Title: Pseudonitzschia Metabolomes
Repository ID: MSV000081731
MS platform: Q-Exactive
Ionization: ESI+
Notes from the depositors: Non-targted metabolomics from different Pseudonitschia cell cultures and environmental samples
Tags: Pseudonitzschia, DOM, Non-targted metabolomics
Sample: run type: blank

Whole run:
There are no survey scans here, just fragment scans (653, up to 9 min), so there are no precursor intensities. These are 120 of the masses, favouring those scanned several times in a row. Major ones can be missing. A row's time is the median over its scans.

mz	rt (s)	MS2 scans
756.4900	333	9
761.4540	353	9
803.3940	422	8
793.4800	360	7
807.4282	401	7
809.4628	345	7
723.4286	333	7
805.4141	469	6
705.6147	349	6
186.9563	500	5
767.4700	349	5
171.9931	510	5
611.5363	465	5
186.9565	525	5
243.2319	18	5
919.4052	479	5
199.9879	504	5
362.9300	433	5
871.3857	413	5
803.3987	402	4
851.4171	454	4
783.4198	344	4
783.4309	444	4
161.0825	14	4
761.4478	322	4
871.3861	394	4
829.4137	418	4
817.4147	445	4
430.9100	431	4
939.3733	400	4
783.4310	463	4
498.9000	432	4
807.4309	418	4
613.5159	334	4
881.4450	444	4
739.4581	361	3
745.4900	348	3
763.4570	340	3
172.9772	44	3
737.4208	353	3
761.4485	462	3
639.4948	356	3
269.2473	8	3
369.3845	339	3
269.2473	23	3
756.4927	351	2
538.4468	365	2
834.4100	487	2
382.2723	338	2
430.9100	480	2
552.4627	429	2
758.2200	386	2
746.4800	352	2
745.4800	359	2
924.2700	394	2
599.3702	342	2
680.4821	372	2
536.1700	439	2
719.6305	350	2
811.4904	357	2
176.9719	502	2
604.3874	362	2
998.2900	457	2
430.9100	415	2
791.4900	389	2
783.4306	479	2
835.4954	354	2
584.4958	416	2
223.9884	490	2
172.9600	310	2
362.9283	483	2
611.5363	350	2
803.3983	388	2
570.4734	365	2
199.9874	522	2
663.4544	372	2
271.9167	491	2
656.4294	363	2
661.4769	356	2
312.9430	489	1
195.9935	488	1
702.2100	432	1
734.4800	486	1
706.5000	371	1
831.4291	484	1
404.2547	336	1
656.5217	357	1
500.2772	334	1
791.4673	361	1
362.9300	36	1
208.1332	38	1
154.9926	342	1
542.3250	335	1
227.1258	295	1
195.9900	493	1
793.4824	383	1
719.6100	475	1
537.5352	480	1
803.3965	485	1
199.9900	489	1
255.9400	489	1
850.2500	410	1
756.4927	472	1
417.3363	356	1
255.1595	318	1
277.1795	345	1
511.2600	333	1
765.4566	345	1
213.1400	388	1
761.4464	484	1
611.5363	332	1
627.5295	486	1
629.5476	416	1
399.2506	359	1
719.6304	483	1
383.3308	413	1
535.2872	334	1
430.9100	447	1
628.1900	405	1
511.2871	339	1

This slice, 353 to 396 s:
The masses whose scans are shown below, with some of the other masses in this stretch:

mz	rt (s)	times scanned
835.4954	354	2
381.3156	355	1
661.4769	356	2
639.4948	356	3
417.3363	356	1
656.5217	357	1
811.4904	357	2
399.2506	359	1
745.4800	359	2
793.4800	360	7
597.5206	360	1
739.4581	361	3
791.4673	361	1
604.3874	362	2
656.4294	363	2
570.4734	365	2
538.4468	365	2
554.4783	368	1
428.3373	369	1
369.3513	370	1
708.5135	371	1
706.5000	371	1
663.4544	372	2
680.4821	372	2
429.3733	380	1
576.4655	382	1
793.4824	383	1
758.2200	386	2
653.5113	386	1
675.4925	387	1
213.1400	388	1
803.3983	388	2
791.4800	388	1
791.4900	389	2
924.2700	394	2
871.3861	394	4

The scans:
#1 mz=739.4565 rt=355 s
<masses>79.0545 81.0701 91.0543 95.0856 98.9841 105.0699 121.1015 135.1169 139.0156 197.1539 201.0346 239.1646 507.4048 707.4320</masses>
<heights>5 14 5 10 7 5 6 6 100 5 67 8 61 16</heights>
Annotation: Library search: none. No formula scored well. Losses from the precursor: CH4O to 707.4320. By mass alone: 135.1169 C10H15+, 121.1015 C9H13+, 95.0856 C7H11+, 91.0543 C7H7+, 81.0701 C6H9+.

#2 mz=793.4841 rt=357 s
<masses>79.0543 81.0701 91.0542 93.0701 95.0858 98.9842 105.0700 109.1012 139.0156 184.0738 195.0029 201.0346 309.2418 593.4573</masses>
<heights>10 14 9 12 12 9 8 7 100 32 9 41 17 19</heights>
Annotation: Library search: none. No formula scored well. By mass alone: 109.1012 C8H13+, 105.0700 C8H9+, 95.0858 C7H11+, 93.0701 C7H9+, 91.0542 C7H7+, 81.0701 C6H9+, 79.0543 C6H7+.

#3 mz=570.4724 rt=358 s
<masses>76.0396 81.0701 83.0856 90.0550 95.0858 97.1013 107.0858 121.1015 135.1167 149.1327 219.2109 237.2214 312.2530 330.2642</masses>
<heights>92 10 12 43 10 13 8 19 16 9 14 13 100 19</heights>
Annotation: C33H64NO6+; most likely C33H63NO6 as [M+H]+. No structure assigned. Confidence 0.82. Class: Carboxylic acids and derivatives.
Annotated peaks: 330.2642: C18H36NO4+; 312.2530: C18H34NO3+; 237.2214: C16H29O+; 219.2109: C16H27+; 149.1327: C11H17+; 135.1167: C10H15+; 121.1015: C9H13+; 107.0858: C8H11+; 97.1013: C7H13+; 95.0858: C7H11+; 90.0550: C3H8NO2+; 83.0856: C6H11+; 81.0701: C6H9+; 76.0396: C2H6NO2+
Candidates for C33H63NO6 [M+H]+, with the chance of each: 0.14 COC(=O)CNC(=O)CC(CCCCCCCCCC(C)C)OC(=O)CC(O)CCCCCCCCCC(C)C (in silico); 0.03 CC(C)CCCCCCCCCCC(CC(=O)NCC(=O)O)OC(=O)CC(O)CCCCCCCCCC(C)C (in silico); 0.83 not listed

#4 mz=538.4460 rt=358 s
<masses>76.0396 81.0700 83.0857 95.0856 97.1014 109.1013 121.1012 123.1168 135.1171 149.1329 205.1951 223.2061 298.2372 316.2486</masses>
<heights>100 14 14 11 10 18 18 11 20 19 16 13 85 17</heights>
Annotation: [M+H]+ of C32H59NO5; a weak lead is CCCCCC=CCCCCCCCC(=O)OC(CCCCCCC)CCCCCCC(=O)NCC(=O)O or something close to it. Confidence 0.51. Class: Carboxylic acids and derivatives.
Annotated peaks: 316.2486: C17H34NO4+; 298.2372: C17H32NO3+; 223.2061: C15H27O+; 205.1951: C15H25+; 149.1329: C11H17+; 135.1171: C10H15+; 123.1168: C9H15+; 121.1012: C9H13+; 109.1013: C8H13+; 97.1014: C7H13+; 95.0856: C7H11+; 83.0857: C6H11+; 81.0700: C6H9+; 76.0396: C2H6NO2+

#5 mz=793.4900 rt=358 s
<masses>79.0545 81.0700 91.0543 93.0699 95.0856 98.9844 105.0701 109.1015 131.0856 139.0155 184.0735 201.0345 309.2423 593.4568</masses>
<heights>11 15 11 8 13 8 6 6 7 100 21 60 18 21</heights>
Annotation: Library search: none. No formula scored well. By mass alone: 131.0856 C10H11+, 109.1015 C8H13+, 105.0701 C8H9+, 95.0856 C7H11+, 93.0699 C7H9+, 91.0543 C7H7+, 81.0700 C6H9+, 79.0545 C6H7+.

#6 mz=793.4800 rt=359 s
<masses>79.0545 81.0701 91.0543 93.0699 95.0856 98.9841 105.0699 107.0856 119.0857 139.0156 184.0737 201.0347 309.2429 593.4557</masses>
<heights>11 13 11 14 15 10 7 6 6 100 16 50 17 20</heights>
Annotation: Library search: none. No formula scored well. By mass alone: 119.0857 C9H11+, 107.0856 C8H11+, 105.0699 C8H9+, 95.0856 C7H11+, 93.0699 C7H9+, 91.0543 C7H7+, 81.0701 C6H9+, 79.0545 C6H7+.

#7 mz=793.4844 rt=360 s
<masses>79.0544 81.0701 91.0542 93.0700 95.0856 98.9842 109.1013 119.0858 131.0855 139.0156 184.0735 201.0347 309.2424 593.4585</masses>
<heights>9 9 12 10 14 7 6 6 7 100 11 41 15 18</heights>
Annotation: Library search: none. No formula scored well. By mass alone: 131.0855 C10H11+, 119.0858 C9H11+, 109.1013 C8H13+, 95.0856 C7H11+, 93.0700 C7H9+, 91.0542 C7H7+, 81.0701 C6H9+, 79.0544 C6H7+.

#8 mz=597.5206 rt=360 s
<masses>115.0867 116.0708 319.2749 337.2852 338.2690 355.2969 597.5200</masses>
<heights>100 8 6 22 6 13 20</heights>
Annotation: C35H69N2O5+; most likely C35H68N2O5 as [M+H]+. No structure assigned. Confidence 0.98. Class: Carboxylic acids and derivatives.
Annotated peaks: 597.5200: C35H69N2O5+ precursor; 355.2969: C20H39N2O3+; 338.2690: C20H36NO3+; 337.2852: C20H37N2O2+; 319.2749: C20H35N2O+; 116.0708: C5H10NO2+; 115.0867: C5H11N2O+
Candidates for C35H68N2O5 [M+H]+, with the chance of each: 0.07 CCCCCCCCCCCCC(CC(=O)NC(CCCN)C(=O)O)OC(=O)CCCCCCCCCCCC(C)C (in silico); 0.05 CC(C)CCCCCCCCCCCC(=O)OC(CCCCCCCCCC(C)C)CC(=O)NC(CCCN)C(=O)O (in silico); 0.88 not listed

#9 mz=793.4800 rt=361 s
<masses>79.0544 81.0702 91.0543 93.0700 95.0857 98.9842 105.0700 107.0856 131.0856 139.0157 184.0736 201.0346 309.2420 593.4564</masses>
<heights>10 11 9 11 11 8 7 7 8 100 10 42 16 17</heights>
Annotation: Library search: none. No formula scored well. By mass alone: 131.0856 C10H11+, 107.0856 C8H11+, 105.0700 C8H9+, 95.0857 C7H11+, 93.0700 C7H9+, 91.0543 C7H7+, 81.0702 C6H9+, 79.0544 C6H7+.

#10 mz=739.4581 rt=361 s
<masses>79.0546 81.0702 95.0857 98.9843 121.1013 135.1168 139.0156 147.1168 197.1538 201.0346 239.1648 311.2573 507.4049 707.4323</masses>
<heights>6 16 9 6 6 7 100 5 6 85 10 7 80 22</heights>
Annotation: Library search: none. No formula scored well. Losses from the precursor: CH4O to 707.4323. By mass alone: 135.1168 C10H15+, 121.1013 C9H13+, 95.0857 C7H11+, 81.0702 C6H9+, 79.0546 C6H7+.

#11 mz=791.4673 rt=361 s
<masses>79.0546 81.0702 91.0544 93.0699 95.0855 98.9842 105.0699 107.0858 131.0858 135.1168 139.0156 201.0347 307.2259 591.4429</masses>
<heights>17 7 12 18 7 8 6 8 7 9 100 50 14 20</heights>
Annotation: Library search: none. No formula scored well. By mass alone: 135.1168 C10H15+, 131.0858 C10H11+, 107.0858 C8H11+, 105.0699 C8H9+, 95.0855 C7H11+, 93.0699 C7H9+, 91.0544 C7H7+, 81.0702 C6H9+, 79.0546 C6H7+.

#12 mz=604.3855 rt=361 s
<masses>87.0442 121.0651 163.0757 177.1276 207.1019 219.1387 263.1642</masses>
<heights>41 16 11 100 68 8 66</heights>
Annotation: Likely Cc1cc(CCC(=O)OCCOCCOCCOC(=O)CCc2cc(C)c(O)c(C(C)(C)C)c2)cc(C(C)(C)C)c1O (C34H50O8, [M+NH4]+). Confidence 0.85. Class: Benzene and substituted derivatives.
Annotated peaks: 263.1642: C16H23O3+ (piece *CCOC(=O)CCc1cc(C)c(O)c(C(C)(C)C)c1); 219.1387: C14H19O2+ (piece *C(=O)CCc1cc(C)c(O)c(C(C)(C)C)c1); 207.1019: C12H15O3+; 177.1276: C12H17O+ (piece *Cc1cc(C)c(O)c(C(C)(C)C)c1); 163.0757: C10H11O2+; 121.0651: C8H9O+; 87.0442: C4H7O2+
Candidates for C34H50O8 [M+NH4]+, with the chance of each: 0.85 Cc1cc(CCC(=O)OCCOCCOCCOC(=O)CCc2cc(C)c(O)c(C(C)(C)C)c2)cc(C(C)(C)C)c1O; 0.15 not listed

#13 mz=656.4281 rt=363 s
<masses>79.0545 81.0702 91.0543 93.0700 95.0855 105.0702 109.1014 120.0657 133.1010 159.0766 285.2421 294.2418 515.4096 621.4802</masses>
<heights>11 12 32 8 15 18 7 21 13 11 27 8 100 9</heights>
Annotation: Fragments are those of a phosphatidylethanolamine. Mass fits PE 30:4, C35H62NO8P, as [M+H]+.
Annotated peaks: 515.4096: C33H55O4+; 285.2421: C17H33O3+; 133.1010: C10H13+; 120.0657: C4H10NO3+; 109.1014: C8H13+; 105.0702: C8H9+; 95.0855: C7H11+; 93.0700: C7H9+; 91.0543: C7H7+; 81.0702: C6H9+; 79.0545: C6H7+

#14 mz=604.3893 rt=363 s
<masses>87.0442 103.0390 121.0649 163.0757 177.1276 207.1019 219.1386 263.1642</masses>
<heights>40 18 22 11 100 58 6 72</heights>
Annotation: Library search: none. Candidate ion formulas, none certain: C27H58NO13+ 0.10. By mass alone: 121.0649 C8H9O+, 103.0390 C4H7O3+, 87.0442 C4H7O2+.

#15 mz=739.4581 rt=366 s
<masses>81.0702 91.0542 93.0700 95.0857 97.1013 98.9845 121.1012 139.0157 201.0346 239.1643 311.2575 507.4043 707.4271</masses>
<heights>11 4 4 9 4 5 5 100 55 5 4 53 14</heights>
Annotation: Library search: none. No formula scored well. By mass alone: 95.0857 C7H11+, 81.0702 C6H9+.

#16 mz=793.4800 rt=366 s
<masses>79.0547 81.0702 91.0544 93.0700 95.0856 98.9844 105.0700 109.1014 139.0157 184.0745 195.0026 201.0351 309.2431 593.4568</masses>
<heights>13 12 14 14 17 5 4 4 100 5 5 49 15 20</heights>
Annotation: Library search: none. No formula scored well. By mass alone: 95.0856 C7H11+, 93.0700 C7H9+, 91.0544 C7H7+, 81.0702 C6H9+, 79.0547 C6H7+.

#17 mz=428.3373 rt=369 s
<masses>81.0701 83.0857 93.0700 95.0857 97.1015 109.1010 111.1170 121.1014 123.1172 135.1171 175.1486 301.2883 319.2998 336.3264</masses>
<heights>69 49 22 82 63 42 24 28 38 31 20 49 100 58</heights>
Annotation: The ion is C24H46NO5+. Confidence 0.96.
Annotated peaks: 336.3264: C22H42NO+ (C2H4O4 lost); 319.2998: C22H39O+; 301.2883: C22H37+; 175.1486: C13H19+; 135.1171: C10H15+; 123.1172: C9H15+; 121.1014: C9H13+; 111.1170: C8H15+; 109.1010: C8H13+; 97.1015: C7H13+; 95.0857: C7H11+; 93.0700: C7H9+; 83.0857: C6H11+; 81.0701: C6H9+

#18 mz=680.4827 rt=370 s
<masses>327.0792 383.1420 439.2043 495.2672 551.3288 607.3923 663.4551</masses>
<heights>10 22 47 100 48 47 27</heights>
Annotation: Likely Tris(2,4-di-tert-butylphenyl)phosphate, CC(C)(C)c1ccc(OP(=O)(Oc2ccc(C(C)(C)C)cc2C(C)(C)C)Oc2ccc(C(C)(C)C)cc2C(C)(C)C)c(C(C)(C)C)c1 (C42H63O4P, [M+NH4]+). Confidence 0.84. Class: Organic phosphoric acids and derivatives.
Annotated peaks: 663.4551: C42H64O4P+ (NH3 lost); 607.3923: C38H56O4P+ (C4H11N lost); 551.3288: C34H48O4P+; 495.2672: C30H40O4P+; 439.2043: C26H32O4P+; 383.1420: C22H24O4P+; 327.0792: C18H16O4P+
Candidates for C42H63O4P [M+NH4]+, with the chance of each: 0.84 Tris(2,4-di-tert-butylphenyl)phosphate, CC(C)(C)c1ccc(OP(=O)(Oc2ccc(C(C)(C)C)cc2C(C)(C)C)Oc2ccc(C(C)(C)C)cc2C(C)(C)C)c(C(C)(C)C)c1; 0.16 not listed

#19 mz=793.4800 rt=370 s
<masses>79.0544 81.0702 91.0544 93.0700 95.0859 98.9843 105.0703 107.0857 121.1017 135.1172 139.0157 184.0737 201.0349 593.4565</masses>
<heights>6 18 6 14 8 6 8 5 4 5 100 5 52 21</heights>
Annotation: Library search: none. No formula scored well. By mass alone: 135.1172 C10H15+, 107.0857 C8H11+, 105.0703 C8H9+, 95.0859 C7H11+, 93.0700 C7H9+, 91.0544 C7H7+, 81.0702 C6H9+, 79.0544 C6H7+.

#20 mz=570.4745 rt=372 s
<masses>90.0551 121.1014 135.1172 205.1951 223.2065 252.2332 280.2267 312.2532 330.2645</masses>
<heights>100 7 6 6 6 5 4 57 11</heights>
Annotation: C33H64NO6+; most likely C33H63NO6 as [M+H]+. No structure assigned. Confidence 0.85. Class: Carboxylic acids and derivatives.
Annotated peaks: 330.2645: C18H36NO4+; 312.2532: C18H34NO3+; 280.2267: C17H30NO2+; 252.2332: C16H30NO+; 223.2065: C15H27O+; 205.1951: C15H25+; 135.1172: C10H15+; 121.1014: C9H13+; 90.0551: C3H8NO2+
Candidates for C33H63NO6 [M+H]+, with the chance of each: 0.14 COC(=O)CNC(=O)CC(CCCCCCCCCC(C)C)OC(=O)CC(O)CCCCCCCCCC(C)C (in silico); 0.03 CC(C)CCCCCCCCCCC(CC(=O)NCC(=O)O)OC(=O)CC(O)CCCCCCCCCC(C)C (in silico); 0.83 not listed

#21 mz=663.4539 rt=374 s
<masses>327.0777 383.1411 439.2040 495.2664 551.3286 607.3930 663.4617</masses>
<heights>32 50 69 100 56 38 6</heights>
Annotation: Appears at about the same time as scan 18, and together they fit one molecule, C42H63O4P, as [M+NH4]+ there and [M+H]+ here. C42H63O4P, seen as [M+H]+. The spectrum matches Tris(2,4-di-tert-butylphenyl)phosphate, CC(C)(C)c1ccc(OP(=O)(Oc2ccc(C(C)(C)C)cc2C(C)(C)C)Oc2ccc(C(C)(C)C)cc2C(C)(C)C)c(C(C)(C)C)c1 (MSI level 2). Class: Organic acids and derivatives / Organic phosphoric acids and derivatives.
Annotated peaks: 663.4617: C42H64O4P+ precursor; 607.3930: C38H56O4P+ (C4H8 lost); 551.3286: C34H48O4P+; 495.2664: C30H40O4P+; 439.2040: C26H32O4P+; 383.1411: C22H24O4P+

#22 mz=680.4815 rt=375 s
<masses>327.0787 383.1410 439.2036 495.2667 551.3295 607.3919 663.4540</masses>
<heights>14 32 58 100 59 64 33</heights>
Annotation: Likely Tris(2,4-di-tert-butylphenyl)phosphate, CC(C)(C)c1ccc(OP(=O)(Oc2ccc(C(C)(C)C)cc2C(C)(C)C)Oc2ccc(C(C)(C)C)cc2C(C)(C)C)c(C(C)(C)C)c1 (C42H63O4P, [M+NH4]+). Confidence 0.84. Class: Organic phosphoric acids and derivatives.
Annotated peaks: 663.4540: C42H64O4P+ (NH3 lost); 607.3919: C38H56O4P+ (C4H11N lost); 551.3295: C34H48O4P+; 495.2667: C30H40O4P+; 439.2036: C26H32O4P+; 383.1410: C22H24O4P+; 327.0787: C18H16O4P+
Candidates for C42H63O4P [M+NH4]+, with the chance of each: 0.84 Tris(2,4-di-tert-butylphenyl)phosphate, CC(C)(C)c1ccc(OP(=O)(Oc2ccc(C(C)(C)C)cc2C(C)(C)C)Oc2ccc(C(C)(C)C)cc2C(C)(C)C)c(C(C)(C)C)c1; 0.16 not listed

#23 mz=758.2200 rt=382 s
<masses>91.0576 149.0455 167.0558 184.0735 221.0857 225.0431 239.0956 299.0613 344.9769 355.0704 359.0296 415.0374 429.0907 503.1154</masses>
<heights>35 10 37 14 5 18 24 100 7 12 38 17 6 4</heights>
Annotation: Reads as siloxane background ion. Confidence 0.95.

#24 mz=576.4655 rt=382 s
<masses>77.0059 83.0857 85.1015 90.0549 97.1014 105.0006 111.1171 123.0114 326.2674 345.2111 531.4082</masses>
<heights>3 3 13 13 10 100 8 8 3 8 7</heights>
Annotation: C32H66NO5S+; most likely C32H62O5S as [M+NH4]+. No structure assigned. Confidence 0.87. Class: Carboxylic acids and derivatives. This scan alone may not settle the call.
Annotated peaks: 531.4082: C30H59O5S+ (C2H7N lost); 123.0114: C3H7O3S+; 111.1171: C8H15+; 105.0006: C3H5O2S+; 97.1014: C7H13+; 85.1015: C6H13+

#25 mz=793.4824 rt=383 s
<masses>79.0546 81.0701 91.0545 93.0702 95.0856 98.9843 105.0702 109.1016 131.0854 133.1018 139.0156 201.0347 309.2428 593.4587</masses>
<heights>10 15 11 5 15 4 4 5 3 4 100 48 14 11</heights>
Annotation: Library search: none. No formula scored well. By mass alone: 95.0856 C7H11+, 93.0702 C7H9+, 91.0545 C7H7+, 81.0701 C6H9+, 79.0546 C6H7+.

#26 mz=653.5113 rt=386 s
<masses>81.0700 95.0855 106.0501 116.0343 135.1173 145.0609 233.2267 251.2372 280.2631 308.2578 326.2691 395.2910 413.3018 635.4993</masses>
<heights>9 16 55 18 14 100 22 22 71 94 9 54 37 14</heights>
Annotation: [M+H]+ of C37H68N2O7; a weak lead is CCCCCC=CCCCCCCCC(=O)OC(CCCCCCCC)CCCCCCCC(=O)NCC(=O)NC(CO)C(=O)O or something close to it. Confidence 0.53. Class: Carboxylic acids and derivatives.
Annotated peaks: 635.4993: C37H67N2O6+ (H2O lost); 413.3018: C22H41N2O5+; 395.2910: C22H39N2O4+; 326.2691: C19H36NO3+; 308.2578: C19H34NO2+; 280.2631: C18H34NO+; 251.2372: C17H31O+; 233.2267: C17H29+; 145.0609: C5H9N2O3+; 135.1173: C10H15+; 116.0343: C4H6NO3+; 106.0501: C3H8NO3+; 95.0855: C7H11+; 81.0700: C6H9+

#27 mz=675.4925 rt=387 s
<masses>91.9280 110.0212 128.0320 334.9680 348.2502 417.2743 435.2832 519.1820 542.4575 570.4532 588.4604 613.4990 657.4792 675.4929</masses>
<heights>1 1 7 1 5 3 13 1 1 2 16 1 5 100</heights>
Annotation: Appears at about the same time as scan 26, and the two masses fit one molecule, C37H68N2O7, as [M+H]+ there and [M+Na]+ here. Without that clue: [M+Na]+ of C37H68N2O7; a weak lead is CC(C)CCCCCCCC=CCCC(=O)OC(CCCCCCCCCCCC(C)C)CC(=O)NCC(=O)NC(CO)C(=O)O or something close to it. Confidence 0.52. Class: Carboxylic acids and derivatives.
Annotated peaks: 675.4929: C37H68N2NaO7+ precursor; 588.4604: C34H63NNaO5+ (C3H5NO2 lost); 570.4532: C36H60NO4+; 542.4575: C35H60NO3+; 435.2832: C22H40N2NaO5+; 417.2743: C22H38N2NaO4+; 348.2502: C19H35NNaO3+; 128.0320: C3H7NNaO3+; 110.0212: C3H5NNaO2+
Candidates for C37H68N2O7 [M+Na]+, with the chance of each: 0.41 CC(C)CCCCCCCC=CCCC(=O)OC(CCCCCCCCCCCC(C)C)CC(=O)NCC(=O)NC(CO)C(=O)O; 0.10 CCCCCC=CCCCCCCCC(=O)OC(CCCCCCCC)CCCCCCCC(=O)NCC(=O)NC(CO)C(=O)O; 0.04 CCCCCC=CCCCCCCCC(=O)OC(CCCCCCC)CCCCCCCCC(=O)NCC(=O)NC(CO)C(=O)O (in silico); 0.45 not listed

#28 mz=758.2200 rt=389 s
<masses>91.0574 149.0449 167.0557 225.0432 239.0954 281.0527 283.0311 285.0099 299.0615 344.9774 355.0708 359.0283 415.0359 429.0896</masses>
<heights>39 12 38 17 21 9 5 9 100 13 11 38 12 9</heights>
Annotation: Reads as siloxane background ion. Confidence 0.95.

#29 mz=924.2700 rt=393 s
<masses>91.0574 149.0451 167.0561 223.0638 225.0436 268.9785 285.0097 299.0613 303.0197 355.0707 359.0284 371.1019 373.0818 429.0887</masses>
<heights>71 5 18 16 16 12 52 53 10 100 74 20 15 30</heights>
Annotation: Reads as siloxane background ion. Confidence 0.95.

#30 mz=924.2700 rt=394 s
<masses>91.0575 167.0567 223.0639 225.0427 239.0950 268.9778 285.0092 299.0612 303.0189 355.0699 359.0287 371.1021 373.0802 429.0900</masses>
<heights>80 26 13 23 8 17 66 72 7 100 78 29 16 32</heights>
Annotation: Reads as siloxane background ion. Confidence 0.95.

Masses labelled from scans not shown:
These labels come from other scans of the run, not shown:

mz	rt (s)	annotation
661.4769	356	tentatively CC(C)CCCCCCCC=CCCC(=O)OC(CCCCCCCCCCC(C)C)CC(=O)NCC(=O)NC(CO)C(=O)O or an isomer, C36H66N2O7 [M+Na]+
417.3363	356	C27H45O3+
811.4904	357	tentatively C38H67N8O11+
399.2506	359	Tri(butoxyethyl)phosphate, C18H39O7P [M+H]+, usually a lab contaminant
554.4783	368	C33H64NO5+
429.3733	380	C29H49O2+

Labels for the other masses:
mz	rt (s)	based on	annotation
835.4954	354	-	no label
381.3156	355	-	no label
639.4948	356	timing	probably [M+H]+ of the molecule that gives 661.4769 (C36H66N2O7)
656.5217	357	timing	probably [M+NH4]+ of the molecule that gives 661.4769 (C36H66N2O7)
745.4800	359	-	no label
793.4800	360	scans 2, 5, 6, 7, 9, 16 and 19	no label
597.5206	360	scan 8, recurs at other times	probably C35H68N2O5 [M+H]+ (perhaps background, or a peak's tail)
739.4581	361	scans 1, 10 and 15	no label
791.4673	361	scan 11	no label
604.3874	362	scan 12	likely Cc1cc(CCC(=O)OCCOCCOCCOC(=O)CCc2cc(C)c(O)c(C(C)(C)C)c2)cc(C(C)(C)C)c1O, C34H50O8 [M+NH4]+, usually a lab contaminant
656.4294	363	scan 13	PE 30:4, C35H62NO8P [M+H]+
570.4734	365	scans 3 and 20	probably C33H63NO6 [M+H]+
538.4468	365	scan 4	tentatively CCCCCC=CCCCCCCCC(=O)OC(CCCCCCC)CCCCCCC(=O)NCC(=O)O or an isomer, C32H59NO5 [M+H]+
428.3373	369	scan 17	C24H46NO5+
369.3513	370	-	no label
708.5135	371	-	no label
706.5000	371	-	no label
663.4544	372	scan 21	putatively Tris(2,4-di-tert-butylphenyl)phosphate, C42H63O4P [M+H]+, usually a lab contaminant
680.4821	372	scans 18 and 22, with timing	probably [M+NH4]+ of the molecule that gives 663.4544 (putatively Tris(2,4-di-tert-butylphenyl)phosphate), usually a lab contaminant
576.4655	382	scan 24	probably C32H62O5S [M+NH4]+
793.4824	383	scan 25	no label
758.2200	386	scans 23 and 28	probably a siloxane background ion
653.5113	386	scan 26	tentatively CCCCCC=CCCCCCCCC(=O)OC(CCCCCCCC)CCCCCCCC(=O)NCC(=O)NC(CO)C(=O)O or an isomer, C37H68N2O7 [M+H]+
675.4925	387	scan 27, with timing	tentatively CC(C)CCCCCCCC=CCCC(=O)OC(CCCCCCCCCCCC(C)C)CC(=O)NCC(=O)NC(CO)C(=O)O or an isomer, C37H68N2O7 [M+Na]+, though it may just be [M+Na]+ of the molecule that gives 653.5113 (C37H68N2O7)
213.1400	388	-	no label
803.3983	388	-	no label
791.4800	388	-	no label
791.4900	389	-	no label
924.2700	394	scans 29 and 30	probably a siloxane background ion
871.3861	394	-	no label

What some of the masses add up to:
- At 356 s, 3 masses probably come from one molecule, tentatively CC(C)CCCCCCCC=CCCC(=O)OC(CCCCCCCCCCC(C)C)CC(=O)NCC(=O)NC(CO)C(=O)O or an isomer (C36H66N2O7): 661.4769 [M+Na]+, 639.4948 [M+H]+ and 656.5217 [M+NH4]+.
- At 372 s, 2 masses probably come from one molecule, putatively Tris(2,4-di-tert-butylphenyl)phosphate (C42H63O4P), usually a lab contaminant: 663.4544 [M+H]+ and 680.4821 [M+NH4]+.